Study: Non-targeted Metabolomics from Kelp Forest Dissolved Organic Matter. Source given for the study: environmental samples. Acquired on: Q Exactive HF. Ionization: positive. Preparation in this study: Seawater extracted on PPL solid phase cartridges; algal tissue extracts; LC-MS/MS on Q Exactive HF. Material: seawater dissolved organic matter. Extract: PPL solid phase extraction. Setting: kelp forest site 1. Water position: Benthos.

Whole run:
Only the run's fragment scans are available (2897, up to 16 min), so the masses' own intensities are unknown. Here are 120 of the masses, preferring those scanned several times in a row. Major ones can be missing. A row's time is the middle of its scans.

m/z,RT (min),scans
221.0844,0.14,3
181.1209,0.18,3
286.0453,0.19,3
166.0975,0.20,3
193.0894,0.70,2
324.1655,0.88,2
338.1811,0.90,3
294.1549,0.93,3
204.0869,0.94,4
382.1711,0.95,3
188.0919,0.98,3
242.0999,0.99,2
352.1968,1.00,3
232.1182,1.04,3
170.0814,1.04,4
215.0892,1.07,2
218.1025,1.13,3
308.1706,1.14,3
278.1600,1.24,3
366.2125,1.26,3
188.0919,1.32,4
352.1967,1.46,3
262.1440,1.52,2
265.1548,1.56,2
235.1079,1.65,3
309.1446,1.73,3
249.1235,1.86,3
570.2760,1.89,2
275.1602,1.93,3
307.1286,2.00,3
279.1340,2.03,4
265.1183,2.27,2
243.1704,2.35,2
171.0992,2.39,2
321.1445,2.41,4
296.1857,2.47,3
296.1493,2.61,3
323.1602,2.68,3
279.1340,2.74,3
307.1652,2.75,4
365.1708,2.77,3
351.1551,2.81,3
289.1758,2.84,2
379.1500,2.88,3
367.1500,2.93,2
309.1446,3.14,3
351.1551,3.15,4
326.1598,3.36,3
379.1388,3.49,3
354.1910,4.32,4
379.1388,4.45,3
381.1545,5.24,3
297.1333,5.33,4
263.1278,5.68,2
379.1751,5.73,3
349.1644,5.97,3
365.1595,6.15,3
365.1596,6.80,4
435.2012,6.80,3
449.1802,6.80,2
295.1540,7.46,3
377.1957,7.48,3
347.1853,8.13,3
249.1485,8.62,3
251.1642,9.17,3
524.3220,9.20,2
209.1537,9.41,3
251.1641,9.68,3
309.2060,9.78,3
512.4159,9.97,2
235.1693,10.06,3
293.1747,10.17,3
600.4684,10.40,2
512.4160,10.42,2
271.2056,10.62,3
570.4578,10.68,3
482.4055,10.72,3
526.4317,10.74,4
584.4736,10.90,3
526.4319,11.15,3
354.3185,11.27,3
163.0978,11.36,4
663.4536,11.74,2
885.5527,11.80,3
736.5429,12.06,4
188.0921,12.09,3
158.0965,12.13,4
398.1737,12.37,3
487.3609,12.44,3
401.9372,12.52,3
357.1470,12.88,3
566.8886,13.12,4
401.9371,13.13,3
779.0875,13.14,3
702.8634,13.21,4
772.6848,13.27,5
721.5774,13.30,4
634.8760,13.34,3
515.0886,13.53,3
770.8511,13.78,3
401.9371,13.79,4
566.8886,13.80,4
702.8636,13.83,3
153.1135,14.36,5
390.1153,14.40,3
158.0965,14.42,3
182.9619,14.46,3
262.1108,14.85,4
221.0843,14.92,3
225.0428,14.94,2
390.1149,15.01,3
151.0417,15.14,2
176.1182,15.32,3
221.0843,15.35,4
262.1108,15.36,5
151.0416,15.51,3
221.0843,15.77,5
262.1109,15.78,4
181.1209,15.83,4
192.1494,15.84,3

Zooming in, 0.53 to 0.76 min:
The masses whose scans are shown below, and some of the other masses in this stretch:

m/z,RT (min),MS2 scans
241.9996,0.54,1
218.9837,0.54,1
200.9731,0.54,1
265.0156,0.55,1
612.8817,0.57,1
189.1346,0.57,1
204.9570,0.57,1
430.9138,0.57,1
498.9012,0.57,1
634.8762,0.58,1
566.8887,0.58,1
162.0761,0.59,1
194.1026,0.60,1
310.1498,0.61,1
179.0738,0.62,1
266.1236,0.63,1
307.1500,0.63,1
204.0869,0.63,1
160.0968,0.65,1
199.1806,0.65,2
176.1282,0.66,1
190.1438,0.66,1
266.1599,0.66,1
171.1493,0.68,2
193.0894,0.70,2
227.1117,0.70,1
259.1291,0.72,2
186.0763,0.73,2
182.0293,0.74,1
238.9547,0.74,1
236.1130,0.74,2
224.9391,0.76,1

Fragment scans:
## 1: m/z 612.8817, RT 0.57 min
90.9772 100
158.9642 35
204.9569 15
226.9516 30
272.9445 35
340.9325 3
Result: Reads as inorganic or metal-containing ion. Confidence 0.80.

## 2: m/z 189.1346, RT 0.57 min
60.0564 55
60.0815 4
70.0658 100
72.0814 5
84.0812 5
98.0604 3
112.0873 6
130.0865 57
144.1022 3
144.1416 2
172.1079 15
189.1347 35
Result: Likely Arginine methyl ester, COC(=O)C(N)CCCN=C(N)N or a close isomer (C7H16N4O2, [M+H]+). Confidence 0.82.
Annotated peaks: 189.1347: C7H17N4O2+ precursor; 172.1079: C7H14N3O2+ (loss of NH3); 130.0865: C6H12NO2+ (loss of CH5N3); 112.0873: C5H10N3+ (loss of C2H7NO2); 84.0812: C5H10N+; 72.0814: C4H10N+; 70.0658: C4H8N+; 60.0815: C3H10N+

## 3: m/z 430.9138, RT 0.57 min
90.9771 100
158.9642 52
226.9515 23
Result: Reads as salt cluster ion. Confidence 0.84.

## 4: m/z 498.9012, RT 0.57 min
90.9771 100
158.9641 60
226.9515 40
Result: Reads as salt cluster ion. Confidence 0.96.

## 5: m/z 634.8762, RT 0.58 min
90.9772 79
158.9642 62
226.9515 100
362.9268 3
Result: Reads as salt cluster ion. Confidence 0.80.

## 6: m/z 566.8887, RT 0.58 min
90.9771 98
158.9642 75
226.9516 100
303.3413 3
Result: Reads as salt cluster ion. Confidence 0.80.

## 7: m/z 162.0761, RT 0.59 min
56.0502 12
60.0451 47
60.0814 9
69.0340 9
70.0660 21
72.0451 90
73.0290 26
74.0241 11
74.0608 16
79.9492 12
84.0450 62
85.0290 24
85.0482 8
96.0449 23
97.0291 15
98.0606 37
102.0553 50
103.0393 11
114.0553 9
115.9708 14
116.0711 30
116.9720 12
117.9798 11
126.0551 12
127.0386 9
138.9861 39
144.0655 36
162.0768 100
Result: [M+H-H2O]+ of C6H13NO5; a weak lead is 2-amino-3,4,5,6-tetrahydroxyhexanal, NC(C=O)C(O)C(O)C(O)CO or something close to it. Confidence 0.56.
Annotated peaks: 162.0768: C6H12NO4+ precursor; 144.0655: C6H10NO3+ (loss of H2O); 127.0386: C6H7O3+ (loss of H2O + NH3); 126.0551: C6H8NO2+ (loss of 2 H2O); 116.0711: C5H10NO2+ (loss of CH2O2); 114.0553: C5H8NO2+ (loss of CH4O2); 103.0393: C4H7O3+ (loss of C2H5NO); 102.0553: C4H8NO2+ (loss of C2H4O2); 98.0606: C5H8NO+ (loss of CH2O2 + H2O); 97.0291: C5H5O2+; 96.0449: C5H6NO+; 85.0290: C4H5O2+ (loss of C2H7NO2); 84.0450: C4H6NO+ (loss of C2H6O3); 74.0608: C3H8NO+ (loss of C3H4O3); 74.0241: C2H4NO2+ (loss of C4H8O2); 73.0290: C3H5O2+ (loss of C3H7NO2); 72.0451: C3H6NO+ (loss of C3H6O3); 70.0660: C4H8N+ (loss of C2H4O4); 69.0340: C4H5O+ (loss of C2H7NO3); 60.0814: C3H10N+; 60.0451: C2H6NO+; 56.0502: C3H6N+

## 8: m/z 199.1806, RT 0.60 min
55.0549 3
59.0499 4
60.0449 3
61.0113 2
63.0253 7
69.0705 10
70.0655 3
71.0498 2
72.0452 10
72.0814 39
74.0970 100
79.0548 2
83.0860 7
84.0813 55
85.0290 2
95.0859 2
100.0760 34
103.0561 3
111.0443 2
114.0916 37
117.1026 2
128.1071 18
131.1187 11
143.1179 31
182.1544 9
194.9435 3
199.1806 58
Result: C11H23N2O+; most likely C11H22N2O as [M+H]+. No structure assigned. Confidence 0.91.
Annotated peaks: 199.1806: C11H23N2O+ precursor; 182.1544: C11H20NO+ (loss of NH3); 143.1179: C7H15N2O+ (loss of C4H8); 131.1187: C6H15N2O+ (loss of C5H8); 128.1071: C7H14NO+ (loss of C4H9N); 114.0916: C6H12NO+ (loss of C5H11N); 100.0760: C5H10NO+ (loss of C6H13N); 84.0813: C5H10N+; 83.0860: C6H11+; 74.0970: C4H12N+; 72.0814: C4H10N+; 72.0452: C3H6NO+; 69.0705: C5H9+

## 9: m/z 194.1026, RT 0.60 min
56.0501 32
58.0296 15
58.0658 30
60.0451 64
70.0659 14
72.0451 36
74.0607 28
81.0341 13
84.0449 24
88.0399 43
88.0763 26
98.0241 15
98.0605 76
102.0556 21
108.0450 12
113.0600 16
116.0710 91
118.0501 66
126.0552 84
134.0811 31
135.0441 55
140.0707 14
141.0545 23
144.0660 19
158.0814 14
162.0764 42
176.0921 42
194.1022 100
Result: C7H16NO5+; most likely C7H15NO5 as [M+H]+. No structure assigned. Confidence 0.89.
Annotated peaks: 194.1022: C7H16NO5+ precursor; 176.0921: C7H14NO4+ (loss of H2O); 162.0764: C6H12NO4+ (loss of CH4O); 158.0814: C7H12NO3+ (loss of 2 H2O); 144.0660: C6H10NO3+; 141.0545: C7H9O3+ (loss of 2 H2O + NH3); 140.0707: C7H10NO2+ (loss of 3 H2O); 134.0811: C5H12NO3+ (loss of C2H4O2); 126.0552: C6H8NO2+; 118.0501: C4H8NO3+ (loss of C3H8O2); 116.0710: C5H10NO2+ (loss of C2H6O3); 113.0600: C6H9O2+; 108.0450: C6H6NO+; 102.0556: C4H8NO2+ (loss of C3H8O3); 98.0605: C5H8NO+; 98.0241: C4H4NO2+; 88.0763: C4H10NO+; 88.0399: C3H6NO2+; 84.0449: C4H6NO+; 81.0341: C5H5O+; 74.0607: C3H8NO+; 72.0451: C3H6NO+; 70.0659: C4H8N+; 60.0451: C2H6NO+; 58.0658: C3H8N+; 58.0296: C2H4NO+; 56.0501: C3H6N+

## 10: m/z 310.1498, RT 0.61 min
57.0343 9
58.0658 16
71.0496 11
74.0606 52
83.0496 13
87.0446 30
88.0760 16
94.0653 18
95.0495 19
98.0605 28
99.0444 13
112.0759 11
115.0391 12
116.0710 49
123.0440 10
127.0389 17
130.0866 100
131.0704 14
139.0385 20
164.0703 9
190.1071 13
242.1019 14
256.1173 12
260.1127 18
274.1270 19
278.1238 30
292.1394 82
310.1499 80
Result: Composition C12H24NO8+; not identified further. Confidence 1.00.
Annotated peaks: 310.1499: C12H24NO8+ precursor; 292.1394: C12H22NO7+ (loss of H2O); 278.1238: C11H20NO7+ (loss of CH4O); 260.1127: C11H18NO6+; 242.1019: C11H16NO5+; 190.1071: C8H16NO4+; 164.0703: C9H10NO2+; 139.0385: C7H7O3+; 131.0704: C6H11O3+; 130.0866: C6H12NO2+; 127.0389: C6H7O3+; 123.0440: C7H7O2+; 116.0710: C5H10NO2+; 115.0391: C5H7O3+; 112.0759: C6H10NO+; 99.0444: C5H7O2+; 98.0605: C5H8NO+; 95.0495: C6H7O+; 94.0653: C6H8N+; 88.0760: C4H10NO+; 87.0446: C4H7O2+; 83.0496: C5H7O+; 74.0606: C3H8NO+; 71.0496: C4H7O+; 58.0658: C3H8N+; 57.0343: C3H5O+

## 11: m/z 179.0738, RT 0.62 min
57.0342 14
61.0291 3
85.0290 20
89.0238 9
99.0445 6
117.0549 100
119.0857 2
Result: Level 3: C7H14O3S | [M+H]+ | C[S+](C)CCC(O)CC(=O)[O-] or isomer.
Annotated peaks: 117.0549: C5H9O3+ (loss of C2H6S); 99.0445: C5H7O2+; 89.0238: C3H5O3+ (loss of C4H10S); 61.0291: C2H5O2+; 57.0342: C3H5O+

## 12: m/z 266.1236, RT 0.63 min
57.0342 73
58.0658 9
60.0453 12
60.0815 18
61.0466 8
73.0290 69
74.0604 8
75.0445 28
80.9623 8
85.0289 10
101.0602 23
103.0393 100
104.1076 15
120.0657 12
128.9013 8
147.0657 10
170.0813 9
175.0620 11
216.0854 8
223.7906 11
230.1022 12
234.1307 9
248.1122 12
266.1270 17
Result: Composition C10H20NO7+; not identified further. Confidence 0.93.
Annotated peaks: 266.1270: C10H20NO7+ precursor; 230.1022: C10H16NO5+ (loss of 2 H2O); 170.0813: C8H12NO3+; 147.0657: C6H11O4+; 120.0657: C4H10NO3+; 104.1076: C5H14NO+; 103.0393: C4H7O3+; 101.0602: C5H9O2+; 85.0289: C4H5O2+; 75.0445: C3H7O2+; 74.0604: C3H8NO+; 73.0290: C3H5O2+; 60.0815: C3H10N+; 60.0453: C2H6NO+; 58.0658: C3H8N+; 57.0342: C3H5O+

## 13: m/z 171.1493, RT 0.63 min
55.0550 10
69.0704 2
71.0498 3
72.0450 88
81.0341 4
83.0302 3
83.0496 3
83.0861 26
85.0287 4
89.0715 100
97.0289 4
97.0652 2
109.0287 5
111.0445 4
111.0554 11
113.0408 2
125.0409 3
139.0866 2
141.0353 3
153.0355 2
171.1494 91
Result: C9H19N2O+; most likely C9H18N2O as [M+H]+. No structure assigned. Confidence 0.88.
Annotated peaks: 171.1494: C9H19N2O+ precursor; 89.0715: C3H9N2O+ (loss of C6H10); 83.0861: C6H11+ (loss of C3H8N2O); 81.0341: C5H5O+; 72.0450: C3H6NO+ (loss of C6H13N); 55.0550: C4H7+
Chance of each structure for C9H18N2O [M+H]+: 3-Cyclohexyl-1,1-dimethylurea, CN(C)C(=O)NC1CCCCC1 (14%); other (86%)

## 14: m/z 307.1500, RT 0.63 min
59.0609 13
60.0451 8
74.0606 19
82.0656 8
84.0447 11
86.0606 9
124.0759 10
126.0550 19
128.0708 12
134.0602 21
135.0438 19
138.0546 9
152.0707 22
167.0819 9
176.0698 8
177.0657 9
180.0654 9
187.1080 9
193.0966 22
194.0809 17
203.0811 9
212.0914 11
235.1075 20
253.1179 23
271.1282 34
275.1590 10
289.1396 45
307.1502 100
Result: C12H23N2O7+; most likely C12H22N2O7 as [M+H]+. No structure assigned. Confidence 0.93.
Annotated peaks: 307.1502: C12H23N2O7+ precursor; 289.1396: C12H21N2O6+ (loss of H2O); 253.1179: C12H17N2O4+ (loss of 3 H2O); 235.1075: C12H15N2O3+; 212.0914: C10H14NO4+; 203.0811: C11H11N2O2+; 194.0809: C10H12NO3+; 193.0966: C10H13N2O2+; 187.1080: C8H15N2O3+; 180.0654: C9H10NO3+; 177.0657: C9H9N2O2+; 167.0819: C8H11N2O2+; 152.0707: C8H10NO2+; 138.0546: C7H8NO2+; 135.0438: C8H7O2+; 134.0602: C8H8NO+; 128.0708: C6H10NO2+; 126.0550: C6H8NO2+; 124.0759: C7H10NO+; 86.0606: C4H8NO+; 84.0447: C4H6NO+; 82.0656: C5H8N+; 74.0606: C3H8NO+; 60.0451: C2H6NO+; 59.0609: C2H7N2+

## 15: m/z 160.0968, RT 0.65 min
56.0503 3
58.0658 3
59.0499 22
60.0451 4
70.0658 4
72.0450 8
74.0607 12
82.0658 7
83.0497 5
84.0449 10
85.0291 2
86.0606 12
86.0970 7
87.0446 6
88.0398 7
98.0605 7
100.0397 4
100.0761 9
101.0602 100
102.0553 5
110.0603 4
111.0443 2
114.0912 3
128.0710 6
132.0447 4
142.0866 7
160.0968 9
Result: Composition C7H14NO3+; not identified further. Confidence 1.00.
Annotated peaks: 160.0968: C7H14NO3+ precursor; 142.0866: C7H12NO2+ (loss of H2O); 128.0710: C6H10NO2+ (loss of CH4O); 110.0603: C6H8NO+; 102.0553: C4H8NO2+ (loss of C3H6O); 101.0602: C5H9O2+ (loss of C2H5NO); 100.0761: C5H10NO+ (loss of C2H4O2); 98.0605: C5H8NO+ (loss of C2H6O2); 88.0398: C3H6NO2+ (loss of C4H8O); 87.0446: C4H7O2+ (loss of C3H7NO); 86.0970: C5H12N+ (loss of C2H2O3); 86.0606: C4H8NO+ (loss of C3H6O2); 84.0449: C4H6NO+ (loss of C3H8O2); 83.0497: C5H7O+ (loss of C2H7NO2); 82.0658: C5H8N+ (loss of C2H6O3); 74.0607: C3H8NO+ (loss of C4H6O2); 72.0450: C3H6NO+ (loss of C4H8O2); 70.0658: C4H8N+ (loss of C3H6O3); 59.0499: C3H7O+

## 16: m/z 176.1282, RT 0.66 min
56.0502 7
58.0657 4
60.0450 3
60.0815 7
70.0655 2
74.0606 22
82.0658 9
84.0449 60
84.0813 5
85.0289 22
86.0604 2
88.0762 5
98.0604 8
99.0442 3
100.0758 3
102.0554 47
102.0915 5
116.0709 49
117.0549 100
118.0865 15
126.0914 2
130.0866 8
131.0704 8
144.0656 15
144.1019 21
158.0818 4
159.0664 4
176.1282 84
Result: Composition C8H18NO3+; not identified further. Confidence 1.00.
Annotated peaks: 176.1282: C8H18NO3+ precursor; 144.1019: C7H14NO2+ (loss of CH4O); 131.0704: C6H11O3+ (loss of C2H7N); 130.0866: C6H12NO2+ (loss of C2H6O); 118.0865: C5H12NO2+ (loss of C3H6O); 117.0549: C5H9O3+ (loss of C3H9N); 116.0709: C5H10NO2+ (loss of C3H8O); 102.0915: C5H12NO+ (loss of C3H6O2); 102.0554: C4H8NO2+ (loss of C4H10O); 98.0604: C5H8NO+; 88.0762: C4H10NO+ (loss of C4H8O2); 85.0289: C4H5O2+; 84.0813: C5H10N+ (loss of C3H8O3); 84.0449: C4H6NO+; 82.0658: C5H8N+; 74.0606: C3H8NO+; 60.0815: C3H10N+; 56.0502: C3H6N+
Chance of each structure for C8H18NO3 [M]+: [(2R)-2-hydroxy-4-methoxy-4-oxobutyl]-trimethylazanium, COC(=O)CC(O)C[N+](C)(C)C (47%); other (53%)

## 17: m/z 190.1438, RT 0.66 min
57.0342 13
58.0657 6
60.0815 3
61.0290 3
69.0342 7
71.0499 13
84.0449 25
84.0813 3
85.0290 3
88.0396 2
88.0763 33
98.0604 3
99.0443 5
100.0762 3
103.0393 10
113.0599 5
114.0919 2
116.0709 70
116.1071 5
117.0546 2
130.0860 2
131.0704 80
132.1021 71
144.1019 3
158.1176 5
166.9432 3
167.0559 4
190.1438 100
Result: C9H20NO3+; most likely C9H19NO3 as [M+H]+. No structure assigned. Confidence 0.83.
Annotated peaks: 190.1438: C9H20NO3+ precursor; 158.1176: C8H16NO2+ (loss of CH4O); 132.1021: C6H14NO2+ (loss of C3H6O); 131.0704: C6H11O3+ (loss of C3H9N); 116.1071: C6H14NO+ (loss of C3H6O2); 116.0709: C5H10NO2+ (loss of C4H10O); 113.0599: C6H9O2+; 103.0393: C4H7O3+ (loss of C5H13N); 99.0443: C5H7O2+; 98.0604: C5H8NO+; 88.0763: C4H10NO+; 84.0449: C4H6NO+; 71.0499: C4H7O+; 69.0342: C4H5O+; 61.0290: C2H5O2+; 58.0657: C3H8N+; 57.0342: C3H5O+

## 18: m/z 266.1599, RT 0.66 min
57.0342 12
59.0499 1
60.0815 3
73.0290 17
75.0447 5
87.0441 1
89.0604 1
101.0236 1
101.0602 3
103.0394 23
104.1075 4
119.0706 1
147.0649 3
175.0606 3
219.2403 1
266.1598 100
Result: Ion formula probably C11H24NO6+. This spectrum alone may not be enough to confirm it. Confidence 0.69.
Annotated peaks: 266.1598: C11H24NO6+ precursor; 147.0649: C6H11O4+; 104.1075: C5H14NO+; 103.0394: C4H7O3+; 101.0602: C5H9O2+; 75.0447: C3H7O2+; 73.0290: C3H5O2+; 60.0815: C3H10N+; 57.0342: C3H5O+
Chance of each structure for C11H24NO6 [M]+: C[N+](C)(C)CCOC1OC(CO)C(O)C(O)C1O (30%); C[N+](C)(C)CCOCC1OC(O)C(O)C(O)C1O (3%); other (67%)

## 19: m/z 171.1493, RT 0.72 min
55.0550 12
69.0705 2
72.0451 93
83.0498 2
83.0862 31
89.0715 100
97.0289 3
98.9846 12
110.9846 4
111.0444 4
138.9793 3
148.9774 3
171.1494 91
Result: C9H19N2O+; most likely C9H18N2O as [M+H]+. No structure assigned. Confidence 0.89.
Annotated peaks: 171.1494: C9H19N2O+ precursor; 89.0715: C3H9N2O+ (loss of C6H10); 83.0862: C6H11+ (loss of C3H8N2O); 72.0451: C3H6NO+ (loss of C6H13N); 55.0550: C4H7+
Chance of each structure for C9H18N2O [M+H]+: 3-Cyclohexyl-1,1-dimethylurea, CN(C)C(=O)NC1CCCCC1 (14%); other (86%)

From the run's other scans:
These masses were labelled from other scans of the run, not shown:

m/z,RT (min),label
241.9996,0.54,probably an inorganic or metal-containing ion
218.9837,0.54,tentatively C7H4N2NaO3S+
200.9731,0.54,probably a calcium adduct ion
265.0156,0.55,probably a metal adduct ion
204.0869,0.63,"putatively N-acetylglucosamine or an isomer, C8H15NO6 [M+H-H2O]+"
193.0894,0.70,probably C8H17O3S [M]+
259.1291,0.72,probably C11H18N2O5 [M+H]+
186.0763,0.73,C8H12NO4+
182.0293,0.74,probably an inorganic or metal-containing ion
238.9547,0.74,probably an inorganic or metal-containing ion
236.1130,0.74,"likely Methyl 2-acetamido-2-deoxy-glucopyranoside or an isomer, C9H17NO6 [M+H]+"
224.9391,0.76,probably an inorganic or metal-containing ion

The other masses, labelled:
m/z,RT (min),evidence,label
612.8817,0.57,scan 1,probably an inorganic or metal-containing ion
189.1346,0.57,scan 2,"likely Arginine methyl ester or an isomer, C7H16N4O2 [M+H]+"
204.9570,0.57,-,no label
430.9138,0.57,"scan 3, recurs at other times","probably a salt cluster ion (perhaps background, or a peak's tail)"
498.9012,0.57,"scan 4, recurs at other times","probably a salt cluster ion (perhaps background, or a peak's tail)"
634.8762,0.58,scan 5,probably a salt cluster ion
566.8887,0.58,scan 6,probably a salt cluster ion
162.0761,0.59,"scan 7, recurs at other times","tentatively 2-amino-3,4,5,6-tetrahydroxyhexanal or an isomer, C6H13NO5 [M+H-H2O]+ (perhaps background, or a peak's tail)"
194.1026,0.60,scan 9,probably C7H15NO5 [M+H]+
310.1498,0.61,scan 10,C12H24NO8+
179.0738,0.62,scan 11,"tentatively C[S+](C)CCC(O)CC(=O)[O-] or an isomer, C7H14O3S [M+H]+"
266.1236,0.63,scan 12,C10H20NO7+
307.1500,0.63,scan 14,probably C12H22N2O7 [M+H]+
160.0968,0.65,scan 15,C7H14NO3+
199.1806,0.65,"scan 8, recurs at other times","probably C11H22N2O [M+H]+ (perhaps background, or a peak's tail)"
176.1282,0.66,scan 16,C8H18NO3+
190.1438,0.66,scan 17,probably C9H19NO3 [M+H]+
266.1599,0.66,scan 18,tentatively C11H24NO6+
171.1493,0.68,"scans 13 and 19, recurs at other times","probably C9H18N2O [M+H]+ (perhaps background, or a peak's tail)"
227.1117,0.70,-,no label